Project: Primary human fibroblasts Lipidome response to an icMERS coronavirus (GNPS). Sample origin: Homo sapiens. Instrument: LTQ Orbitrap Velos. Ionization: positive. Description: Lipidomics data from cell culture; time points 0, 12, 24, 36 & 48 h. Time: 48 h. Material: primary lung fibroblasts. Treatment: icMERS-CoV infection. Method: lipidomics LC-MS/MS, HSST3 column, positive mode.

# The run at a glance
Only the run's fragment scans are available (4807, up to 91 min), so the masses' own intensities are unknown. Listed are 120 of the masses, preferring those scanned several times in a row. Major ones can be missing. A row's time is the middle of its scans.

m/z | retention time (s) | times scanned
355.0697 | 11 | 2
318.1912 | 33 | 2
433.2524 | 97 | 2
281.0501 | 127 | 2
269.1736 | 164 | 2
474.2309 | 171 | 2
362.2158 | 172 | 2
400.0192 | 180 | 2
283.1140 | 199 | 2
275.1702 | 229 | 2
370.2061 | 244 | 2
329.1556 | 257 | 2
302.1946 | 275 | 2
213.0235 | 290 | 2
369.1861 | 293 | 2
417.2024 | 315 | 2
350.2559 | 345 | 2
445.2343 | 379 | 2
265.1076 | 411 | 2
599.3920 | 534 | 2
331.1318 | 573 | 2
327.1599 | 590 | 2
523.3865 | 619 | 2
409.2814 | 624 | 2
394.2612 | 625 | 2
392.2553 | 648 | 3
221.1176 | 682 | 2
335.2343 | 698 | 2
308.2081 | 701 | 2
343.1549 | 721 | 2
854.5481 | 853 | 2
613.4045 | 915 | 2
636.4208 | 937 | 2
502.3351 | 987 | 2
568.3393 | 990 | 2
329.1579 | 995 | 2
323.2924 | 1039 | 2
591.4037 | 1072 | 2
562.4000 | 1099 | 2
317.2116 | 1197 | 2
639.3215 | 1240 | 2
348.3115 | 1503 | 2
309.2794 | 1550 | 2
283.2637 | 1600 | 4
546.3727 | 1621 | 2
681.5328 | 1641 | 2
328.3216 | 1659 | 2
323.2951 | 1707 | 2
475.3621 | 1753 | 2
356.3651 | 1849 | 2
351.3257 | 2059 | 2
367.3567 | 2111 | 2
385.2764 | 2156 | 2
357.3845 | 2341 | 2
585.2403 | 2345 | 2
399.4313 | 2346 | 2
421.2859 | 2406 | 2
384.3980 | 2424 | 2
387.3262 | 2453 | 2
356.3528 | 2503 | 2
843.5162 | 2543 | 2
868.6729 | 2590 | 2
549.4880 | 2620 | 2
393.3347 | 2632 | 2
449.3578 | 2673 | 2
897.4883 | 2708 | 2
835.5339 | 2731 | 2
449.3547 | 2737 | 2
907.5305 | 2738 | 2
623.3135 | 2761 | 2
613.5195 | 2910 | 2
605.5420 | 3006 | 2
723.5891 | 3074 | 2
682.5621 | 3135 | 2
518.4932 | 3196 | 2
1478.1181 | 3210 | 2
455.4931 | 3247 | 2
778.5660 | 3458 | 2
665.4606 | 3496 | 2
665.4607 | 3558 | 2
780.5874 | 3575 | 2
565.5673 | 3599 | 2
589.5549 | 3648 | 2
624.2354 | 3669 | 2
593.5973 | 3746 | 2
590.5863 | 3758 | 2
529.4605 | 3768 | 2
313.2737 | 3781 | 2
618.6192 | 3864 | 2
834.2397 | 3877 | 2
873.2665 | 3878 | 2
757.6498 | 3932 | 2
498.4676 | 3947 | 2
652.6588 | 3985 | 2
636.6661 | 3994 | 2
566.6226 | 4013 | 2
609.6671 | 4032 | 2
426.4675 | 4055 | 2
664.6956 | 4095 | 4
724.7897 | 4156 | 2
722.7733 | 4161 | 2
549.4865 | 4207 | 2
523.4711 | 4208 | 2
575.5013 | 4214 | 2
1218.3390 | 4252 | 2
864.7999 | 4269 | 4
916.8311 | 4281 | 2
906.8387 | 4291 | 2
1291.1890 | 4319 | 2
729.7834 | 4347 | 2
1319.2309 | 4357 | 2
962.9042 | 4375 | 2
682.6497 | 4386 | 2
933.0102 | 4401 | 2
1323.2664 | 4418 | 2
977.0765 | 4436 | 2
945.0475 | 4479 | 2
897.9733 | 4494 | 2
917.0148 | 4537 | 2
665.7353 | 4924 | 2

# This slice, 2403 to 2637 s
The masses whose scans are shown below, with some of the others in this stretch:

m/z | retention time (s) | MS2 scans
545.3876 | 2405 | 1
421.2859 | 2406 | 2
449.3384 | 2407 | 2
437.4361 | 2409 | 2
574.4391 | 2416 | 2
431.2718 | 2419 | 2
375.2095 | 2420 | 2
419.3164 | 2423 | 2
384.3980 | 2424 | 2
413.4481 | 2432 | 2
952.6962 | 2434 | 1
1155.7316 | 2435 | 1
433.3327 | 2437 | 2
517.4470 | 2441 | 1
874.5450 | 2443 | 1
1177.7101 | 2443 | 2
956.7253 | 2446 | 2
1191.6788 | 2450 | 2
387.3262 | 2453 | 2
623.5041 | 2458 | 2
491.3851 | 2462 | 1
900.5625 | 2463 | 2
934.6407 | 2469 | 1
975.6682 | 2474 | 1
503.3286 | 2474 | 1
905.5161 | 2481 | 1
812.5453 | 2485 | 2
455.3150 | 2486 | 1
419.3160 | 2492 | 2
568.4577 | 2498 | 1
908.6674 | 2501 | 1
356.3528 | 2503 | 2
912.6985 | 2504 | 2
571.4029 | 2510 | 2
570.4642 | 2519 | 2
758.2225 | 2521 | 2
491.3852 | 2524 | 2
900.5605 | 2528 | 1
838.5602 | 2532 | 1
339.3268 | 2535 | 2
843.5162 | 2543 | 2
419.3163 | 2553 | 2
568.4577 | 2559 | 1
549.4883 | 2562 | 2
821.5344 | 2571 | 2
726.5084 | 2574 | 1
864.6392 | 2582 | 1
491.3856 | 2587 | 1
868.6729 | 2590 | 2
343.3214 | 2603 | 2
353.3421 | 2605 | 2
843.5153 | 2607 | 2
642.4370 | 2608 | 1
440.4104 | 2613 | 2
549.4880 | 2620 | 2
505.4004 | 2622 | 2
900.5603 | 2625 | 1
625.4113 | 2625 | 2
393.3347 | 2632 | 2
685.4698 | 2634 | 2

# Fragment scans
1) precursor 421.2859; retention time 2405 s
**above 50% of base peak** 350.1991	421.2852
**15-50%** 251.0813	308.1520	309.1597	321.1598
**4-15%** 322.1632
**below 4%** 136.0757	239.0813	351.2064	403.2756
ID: Ion C27H37N2O2+, likely [M+H]+ of C27H36N2O2; structure open.
Assigned peaks: m/z 421.2852 C27H37N2O2+ (precursor) | m/z 403.2756 C27H35N2O+ | m/z 351.2064 C22H27N2O2+ | m/z 321.1598 C20H21N2O2+ | m/z 309.1597 C19H21N2O2+ | m/z 251.0813 C15H11N2O2+
Candidates for C27H36N2O2 [M+H]+, with the chance of each: 0.16 CCCCCCCCNc1ccc(NCCCCC)c2c1C(=O)c1ccccc1C2=O (in silico) | 0.12 CCCCC(CC)CNc1ccc(NCCC(C)C)c2c1C(=O)c1ccccc1C2=O | 0.72 something else

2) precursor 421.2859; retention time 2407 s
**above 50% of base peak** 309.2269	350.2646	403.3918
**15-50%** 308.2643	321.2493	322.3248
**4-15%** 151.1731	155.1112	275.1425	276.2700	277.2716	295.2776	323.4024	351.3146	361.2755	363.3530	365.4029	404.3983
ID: Ion formula probably C27H37N2O2+. A better scan would help confirm this.

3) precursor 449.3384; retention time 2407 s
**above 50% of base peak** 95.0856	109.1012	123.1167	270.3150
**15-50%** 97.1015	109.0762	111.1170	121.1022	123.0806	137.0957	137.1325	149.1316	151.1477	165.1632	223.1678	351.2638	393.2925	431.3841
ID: Ranked ion formulas (unconfirmed): C26H45N2O4+, score 0.65. The first would be C26H44N2O4 as [M+H]+. If C26H45N2O4+: fragments: 351.2638 C20H35N2O3+, 270.3150 C18H40N+, 223.1678 C14H23O2+, 165.1632 C12H21+, 151.1477 C11H19+, 149.1316 C11H17+, 137.1325 C10H17+, 137.0957 C9H13O+, 123.1167 C9H15+, 123.0806 C8H11O+, 121.1022 C9H13+, 111.1170 C8H15+, 109.1012 C8H13+, 109.0762 C6H9N2+, 97.1015 C7H13+, 95.0856 C7H11+.

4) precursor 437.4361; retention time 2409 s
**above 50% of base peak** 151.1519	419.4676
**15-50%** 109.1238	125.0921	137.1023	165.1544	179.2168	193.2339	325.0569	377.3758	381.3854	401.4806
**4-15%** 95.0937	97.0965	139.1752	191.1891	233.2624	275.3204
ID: Composition C29H57O2+; not identified further. A better scan would help confirm this. Much of the strong signal is not assigned to this ion.

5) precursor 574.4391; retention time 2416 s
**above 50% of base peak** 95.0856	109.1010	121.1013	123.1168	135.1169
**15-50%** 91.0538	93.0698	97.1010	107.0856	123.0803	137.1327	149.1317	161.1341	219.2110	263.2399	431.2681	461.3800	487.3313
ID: Low-mass fragments fit 137.1327 C10H17+, 135.1169 C10H15+, 123.1168 C9H15+, 121.1013 C9H13+, 109.1010 C8H13+, 107.0856 C8H11+, 97.1010 C7H13+, 95.0856 C7H11+, 93.0698 C7H9+.

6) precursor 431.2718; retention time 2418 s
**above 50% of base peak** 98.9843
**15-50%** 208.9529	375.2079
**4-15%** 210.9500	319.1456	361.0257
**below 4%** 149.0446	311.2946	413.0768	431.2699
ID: Ion formula probably C28H35N2O2+. A better scan would help confirm this. Much of the strong signal is not assigned to this ion.

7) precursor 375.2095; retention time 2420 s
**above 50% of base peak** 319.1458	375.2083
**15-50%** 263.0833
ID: Mass differences fit C4H8 to 319.1458. Ranked ion formulas (unconfirmed): C24H27N2O2+, score 0.09.

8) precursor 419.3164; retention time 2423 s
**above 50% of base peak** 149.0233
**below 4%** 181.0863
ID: Ion C26H43O4+, likely [M+H]+ of C26H42O4; structure open. Likely class: Benzene and substituted derivatives.
Assigned peaks: m/z 149.0233 C8H5O3+

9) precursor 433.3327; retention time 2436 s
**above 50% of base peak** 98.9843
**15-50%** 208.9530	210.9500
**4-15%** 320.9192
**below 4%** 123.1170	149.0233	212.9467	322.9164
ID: Ion formula probably C27H45O4+. A better scan would help confirm this. Much of the strong signal is not assigned to this ion.

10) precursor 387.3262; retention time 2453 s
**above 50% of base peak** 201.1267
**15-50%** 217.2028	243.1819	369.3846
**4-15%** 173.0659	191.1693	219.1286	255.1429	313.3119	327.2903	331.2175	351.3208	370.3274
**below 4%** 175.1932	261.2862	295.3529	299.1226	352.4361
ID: Ion formula probably C26H43O2+.
Assigned peaks: m/z 201.1267 C14H17O+
Candidates for C26H42O2 [M+H]+, with the chance of each: 0.04 2-[(3-heptadec-16-enylphenoxy)methyl]oxirane, C=CCCCCCCCCCCCCCCCc1cccc(OCC2CO2)c1 | 0.03 2-[(4-heptadec-16-enylphenoxy)methyl]oxirane, C=CCCCCCCCCCCCCCCCc1ccc(OCC2CO2)cc1 | 0.03 2-[(3-hexadec-15-enylphenoxy)methyl]-2-methyloxirane, C=CCCCCCCCCCCCCCCc1cccc(OCC2(C)CO2)c1 | 0.90 something else

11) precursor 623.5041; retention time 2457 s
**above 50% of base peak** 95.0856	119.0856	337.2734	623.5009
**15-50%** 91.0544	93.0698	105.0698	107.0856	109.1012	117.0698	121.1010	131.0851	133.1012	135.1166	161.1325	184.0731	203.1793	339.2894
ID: Level 4: C41H67O4+.
Assigned peaks: m/z 623.5009 C41H67O4+ (precursor) | m/z 339.2894 C21H39O3+ | m/z 337.2734 C21H37O3+ | m/z 203.1793 C15H23+ | m/z 161.1325 C12H17+ | m/z 135.1166 C10H15+ | m/z 133.1012 C10H13+ | m/z 131.0851 C10H11+ | m/z 121.1010 C9H13+ | m/z 119.0856 C9H11+ | m/z 117.0698 C9H9+ | m/z 109.1012 C8H13+ | m/z 107.0856 C8H11+ | m/z 105.0698 C8H9+ | m/z 95.0856 C7H11+ | m/z 93.0698 C7H9+ | m/z 91.0544 C7H7+

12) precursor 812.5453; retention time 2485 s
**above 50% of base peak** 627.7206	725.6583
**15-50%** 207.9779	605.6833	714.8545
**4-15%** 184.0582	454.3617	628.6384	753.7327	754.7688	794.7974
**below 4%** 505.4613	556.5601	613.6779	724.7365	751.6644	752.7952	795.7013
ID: Ion formula probably C44H79NO10P+. Much of the strong signal is not assigned to this ion.

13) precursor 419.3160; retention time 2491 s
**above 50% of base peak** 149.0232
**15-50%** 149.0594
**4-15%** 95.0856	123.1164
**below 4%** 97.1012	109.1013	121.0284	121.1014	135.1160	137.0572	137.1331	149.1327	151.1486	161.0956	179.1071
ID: Ion C26H43O4+, likely [M+H]+ of C26H42O4; structure open.
Assigned peaks: m/z 149.0594 C9H9O2+ | m/z 149.0232 C8H5O3+ | m/z 123.1164 C9H15+ | m/z 95.0856 C7H11+

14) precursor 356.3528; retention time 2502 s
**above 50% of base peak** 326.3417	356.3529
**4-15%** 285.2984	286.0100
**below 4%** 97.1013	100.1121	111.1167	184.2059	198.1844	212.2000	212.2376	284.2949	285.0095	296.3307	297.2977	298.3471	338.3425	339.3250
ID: Ion C22H46NO2+, likely [M+H]+ of C22H45NO2; structure open.
Assigned peaks: m/z 356.3529 C22H46NO2+ (precursor) | m/z 338.3425 C22H44NO+ | m/z 326.3417 C21H44NO+ | m/z 298.3471 C20H44N+ | m/z 296.3307 C20H42N+ | m/z 97.1013 C7H13+

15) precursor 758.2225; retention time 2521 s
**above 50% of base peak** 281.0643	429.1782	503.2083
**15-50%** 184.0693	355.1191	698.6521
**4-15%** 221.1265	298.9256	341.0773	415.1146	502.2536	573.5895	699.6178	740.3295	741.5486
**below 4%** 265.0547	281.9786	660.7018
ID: Reads as siloxane background ion. A better scan would help confirm this.

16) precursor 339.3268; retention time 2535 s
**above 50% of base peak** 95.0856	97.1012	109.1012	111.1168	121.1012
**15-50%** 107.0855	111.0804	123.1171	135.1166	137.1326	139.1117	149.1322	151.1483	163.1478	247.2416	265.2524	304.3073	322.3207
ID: Ion C22H43O2+, likely [M+H]+ of C22H42O2; structure open.
Assigned peaks: m/z 265.2524 C18H33O+ | m/z 163.1478 C12H19+ | m/z 151.1483 C11H19+ | m/z 149.1322 C11H17+ | m/z 139.1117 C9H15O+ | m/z 137.1326 C10H17+ | m/z 135.1166 C10H15+ | m/z 123.1171 C9H15+ | m/z 121.1012 C9H13+ | m/z 111.1168 C8H15+ | m/z 111.0804 C7H11O+ | m/z 109.1012 C8H13+ | m/z 107.0855 C8H11+ | m/z 97.1012 C7H13+ | m/z 95.0856 C7H11+

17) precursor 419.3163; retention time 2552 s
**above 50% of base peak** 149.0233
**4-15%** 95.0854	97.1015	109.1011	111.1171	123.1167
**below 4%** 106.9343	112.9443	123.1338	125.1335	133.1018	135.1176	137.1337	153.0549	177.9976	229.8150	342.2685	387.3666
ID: Ion C26H43O4+, likely [M+H]+ of C26H42O4; structure open.
Assigned peaks: m/z 149.0233 C8H5O3+ | m/z 123.1167 C9H15+ | m/z 111.1171 C8H15+ | m/z 109.1011 C8H13+ | m/z 97.1015 C7H13+ | m/z 95.0854 C7H11+

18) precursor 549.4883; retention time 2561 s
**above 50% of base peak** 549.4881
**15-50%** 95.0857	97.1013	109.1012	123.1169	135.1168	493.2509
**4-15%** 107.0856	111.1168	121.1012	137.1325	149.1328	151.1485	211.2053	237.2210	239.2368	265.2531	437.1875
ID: Ion C35H65O4+, likely [M+H-H2O]+ of C35H66O5; structure open. Likely class: Glycerolipids.
Assigned peaks: m/z 549.4881 C35H65O4+ (precursor) | m/z 265.2531 C18H33O+ | m/z 239.2368 C16H31O+ | m/z 237.2210 C16H29O+ | m/z 211.2053 C14H27O+ | m/z 151.1485 C11H19+ | m/z 149.1328 C11H17+ | m/z 137.1325 C10H17+ | m/z 135.1168 C10H15+ | m/z 123.1169 C9H15+ | m/z 121.1012 C9H13+ | m/z 111.1168 C8H15+ | m/z 109.1012 C8H13+ | m/z 107.0856 C8H11+ | m/z 97.1013 C7H13+ | m/z 95.0857 C7H11+

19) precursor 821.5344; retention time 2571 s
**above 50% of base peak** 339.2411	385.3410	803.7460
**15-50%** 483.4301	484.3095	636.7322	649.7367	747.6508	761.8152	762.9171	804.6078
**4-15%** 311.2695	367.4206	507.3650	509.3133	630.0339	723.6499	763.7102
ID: Composition C46H78O10P+; not identified further. A better scan would help confirm this. Much of the strong signal is not assigned to this ion.

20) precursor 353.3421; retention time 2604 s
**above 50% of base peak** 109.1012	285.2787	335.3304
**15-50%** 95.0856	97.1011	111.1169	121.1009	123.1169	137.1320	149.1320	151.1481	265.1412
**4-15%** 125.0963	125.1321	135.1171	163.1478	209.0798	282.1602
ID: Ion C23H45O2+, likely [M+H]+ of C23H44O2; structure open.
Assigned peaks: m/z 335.3304 C23H43O+ | m/z 285.2787 C18H37O2+ | m/z 163.1478 C12H19+ | m/z 151.1481 C11H19+ | m/z 149.1320 C11H17+ | m/z 137.1320 C10H17+ | m/z 135.1171 C10H15+ | m/z 125.1321 C9H17+ | m/z 125.0963 C8H13O+ | m/z 123.1169 C9H15+ | m/z 121.1009 C9H13+ | m/z 111.1169 C8H15+ | m/z 109.1012 C8H13+ | m/z 97.1011 C7H13+ | m/z 95.0856 C7H11+

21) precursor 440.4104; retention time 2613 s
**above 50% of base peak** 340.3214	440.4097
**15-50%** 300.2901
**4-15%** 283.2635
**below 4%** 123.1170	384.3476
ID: Ion C27H54NO3+, likely [M+H]+ of C27H53NO3; structure open.
Assigned peaks: m/z 440.4097 C27H54NO3+ (precursor) | m/z 384.3476 C23H46NO3+ | m/z 340.3214 C21H42NO2+ | m/z 300.2901 C18H38NO2+ | m/z 283.2635 C18H35O2+
Candidates for C27H53NO3 [M+H]+, with the chance of each: 0.20 CCCCCCCCCCCCCCCC(=O)OCCN1C(C)(C)CC(O)CC1(C)C (in silico) | 0.80 something else

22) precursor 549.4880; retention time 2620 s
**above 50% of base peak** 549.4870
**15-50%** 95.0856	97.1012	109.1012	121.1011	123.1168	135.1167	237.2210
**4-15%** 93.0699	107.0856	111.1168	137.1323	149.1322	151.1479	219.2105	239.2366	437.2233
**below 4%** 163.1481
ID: Ion C35H65O4+, likely [M+H-H2O]+ of C35H66O5; structure open. Likely class: Glycerolipids.
Assigned peaks: m/z 549.4870 C35H65O4+ (precursor) | m/z 239.2366 C16H31O+ | m/z 237.2210 C16H29O+ | m/z 219.2105 C16H27+ | m/z 163.1481 C12H19+ | m/z 151.1479 C11H19+ | m/z 149.1322 C11H17+ | m/z 137.1323 C10H17+ | m/z 135.1167 C10H15+ | m/z 123.1168 C9H15+ | m/z 121.1011 C9H13+ | m/z 111.1168 C8H15+ | m/z 109.1012 C8H13+ | m/z 107.0856 C8H11+ | m/z 97.1012 C7H13+ | m/z 95.0856 C7H11+ | m/z 93.0699 C7H9+

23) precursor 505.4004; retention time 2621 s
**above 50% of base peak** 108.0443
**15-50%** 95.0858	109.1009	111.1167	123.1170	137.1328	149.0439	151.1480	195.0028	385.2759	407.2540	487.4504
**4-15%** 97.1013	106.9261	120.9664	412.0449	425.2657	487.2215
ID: Low-mass fragments fit 151.1480 C11H19+, 137.1328 C10H17+, 123.1170 C9H15+, 111.1167 C8H15+, 109.1009 C8H13+, 97.1013 C7H13+, 95.0858 C7H11+.

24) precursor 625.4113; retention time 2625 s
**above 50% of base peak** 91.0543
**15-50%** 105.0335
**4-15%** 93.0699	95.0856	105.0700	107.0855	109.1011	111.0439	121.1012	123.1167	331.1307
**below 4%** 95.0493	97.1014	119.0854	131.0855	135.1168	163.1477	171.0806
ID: Low-mass fragments fit 121.1012 C9H13+, 109.1011 C8H13+, 107.0855 C8H11+, 105.0700 C8H9+, 95.0856 C7H11+, 93.0699 C7H9+, 91.0543 C7H7+. Ranked ion formulas (unconfirmed): C38H57O7+, score 0.18.

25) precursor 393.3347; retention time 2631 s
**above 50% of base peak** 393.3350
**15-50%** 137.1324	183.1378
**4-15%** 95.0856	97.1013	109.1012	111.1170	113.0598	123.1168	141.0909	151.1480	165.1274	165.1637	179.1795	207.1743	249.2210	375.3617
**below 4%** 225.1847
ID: Ion formula probably C25H45O3+.
Assigned peaks: m/z 393.3350 C25H45O3+ (precursor) | m/z 249.2210 C17H29O+ | m/z 225.1847 C14H25O2+ | m/z 207.1743 C14H23O+ | m/z 183.1378 C11H19O2+ | m/z 179.1795 C13H23+ | m/z 165.1637 C12H21+ | m/z 165.1274 C11H17O+ | m/z 151.1480 C11H19+ | m/z 141.0909 C8H13O2+ | m/z 137.1324 C10H17+ | m/z 123.1168 C9H15+ | m/z 113.0598 C6H9O2+ | m/z 111.1170 C8H15+ | m/z 109.1012 C8H13+ | m/z 97.1013 C7H13+ | m/z 95.0856 C7H11+

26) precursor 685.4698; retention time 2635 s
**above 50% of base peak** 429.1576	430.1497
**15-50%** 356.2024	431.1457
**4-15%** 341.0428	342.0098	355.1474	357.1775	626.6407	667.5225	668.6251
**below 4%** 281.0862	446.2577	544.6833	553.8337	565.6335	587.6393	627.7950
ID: Reads as siloxane background ion. A better scan would help confirm this.

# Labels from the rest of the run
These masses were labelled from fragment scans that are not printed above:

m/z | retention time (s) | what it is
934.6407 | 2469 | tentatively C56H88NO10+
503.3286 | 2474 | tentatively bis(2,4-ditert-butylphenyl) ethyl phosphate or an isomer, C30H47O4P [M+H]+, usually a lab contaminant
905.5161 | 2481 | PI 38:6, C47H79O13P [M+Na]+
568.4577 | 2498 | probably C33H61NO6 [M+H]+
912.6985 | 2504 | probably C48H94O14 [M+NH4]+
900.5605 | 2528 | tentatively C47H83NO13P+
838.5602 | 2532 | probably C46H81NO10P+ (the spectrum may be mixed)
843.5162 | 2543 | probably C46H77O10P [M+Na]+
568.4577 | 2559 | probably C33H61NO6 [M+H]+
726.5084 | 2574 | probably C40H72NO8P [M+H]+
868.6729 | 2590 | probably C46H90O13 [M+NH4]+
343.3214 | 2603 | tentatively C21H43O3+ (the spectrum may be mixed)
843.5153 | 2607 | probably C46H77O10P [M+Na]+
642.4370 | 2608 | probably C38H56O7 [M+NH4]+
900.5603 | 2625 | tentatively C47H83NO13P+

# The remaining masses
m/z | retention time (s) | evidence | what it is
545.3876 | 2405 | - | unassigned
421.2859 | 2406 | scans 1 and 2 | probably C27H36N2O2 [M+H]+
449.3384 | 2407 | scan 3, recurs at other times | unassigned (perhaps background, or a peak's tail)
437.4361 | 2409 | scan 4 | probably C29H57O2+ (the spectrum may be mixed)
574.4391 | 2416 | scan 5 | unassigned
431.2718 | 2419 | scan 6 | tentatively C28H35N2O2+ (the spectrum may be mixed)
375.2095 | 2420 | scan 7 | unassigned
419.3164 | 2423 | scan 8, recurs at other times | probably C26H42O4 [M+H]+ (perhaps background, or a peak's tail)
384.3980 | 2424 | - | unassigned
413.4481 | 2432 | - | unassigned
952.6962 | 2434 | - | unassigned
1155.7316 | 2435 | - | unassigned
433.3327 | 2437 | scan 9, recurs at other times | tentatively C27H45O4+ (the spectrum may be mixed) (perhaps background, or a peak's tail)
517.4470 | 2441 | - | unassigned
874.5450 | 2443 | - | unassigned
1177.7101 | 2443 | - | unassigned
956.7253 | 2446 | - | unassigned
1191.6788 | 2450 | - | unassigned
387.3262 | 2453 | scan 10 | tentatively C26H43O2+
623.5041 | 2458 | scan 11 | C41H67O4+
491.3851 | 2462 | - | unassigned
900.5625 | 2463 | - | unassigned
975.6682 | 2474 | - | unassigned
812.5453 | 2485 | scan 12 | tentatively C44H79NO10P+ (the spectrum may be mixed)
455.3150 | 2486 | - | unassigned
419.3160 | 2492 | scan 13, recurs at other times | probably C26H42O4 [M+H]+ (perhaps background, or a peak's tail)
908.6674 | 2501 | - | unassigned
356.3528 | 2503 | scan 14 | probably C22H45NO2 [M+H]+
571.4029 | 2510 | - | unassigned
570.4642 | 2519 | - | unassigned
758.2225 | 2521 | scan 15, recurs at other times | probably a siloxane background ion (perhaps background, or a peak's tail)
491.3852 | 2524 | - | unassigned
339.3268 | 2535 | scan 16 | probably C22H42O2 [M+H]+
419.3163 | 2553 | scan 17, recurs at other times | probably C26H42O4 [M+H]+ (perhaps background, or a peak's tail)
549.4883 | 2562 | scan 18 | probably C35H66O5 [M+H-H2O]+
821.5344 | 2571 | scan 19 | probably C46H78O10P+ (the spectrum may be mixed)
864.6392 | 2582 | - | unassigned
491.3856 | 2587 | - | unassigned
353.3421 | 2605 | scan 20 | probably C23H44O2 [M+H]+
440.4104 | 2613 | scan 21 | probably C27H53NO3 [M+H]+
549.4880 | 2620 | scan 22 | probably C35H66O5 [M+H-H2O]+
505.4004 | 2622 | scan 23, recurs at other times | unassigned (perhaps background, or a peak's tail)
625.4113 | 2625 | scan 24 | unassigned
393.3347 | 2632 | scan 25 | tentatively C25H45O3+
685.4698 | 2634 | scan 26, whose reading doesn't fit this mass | unassigned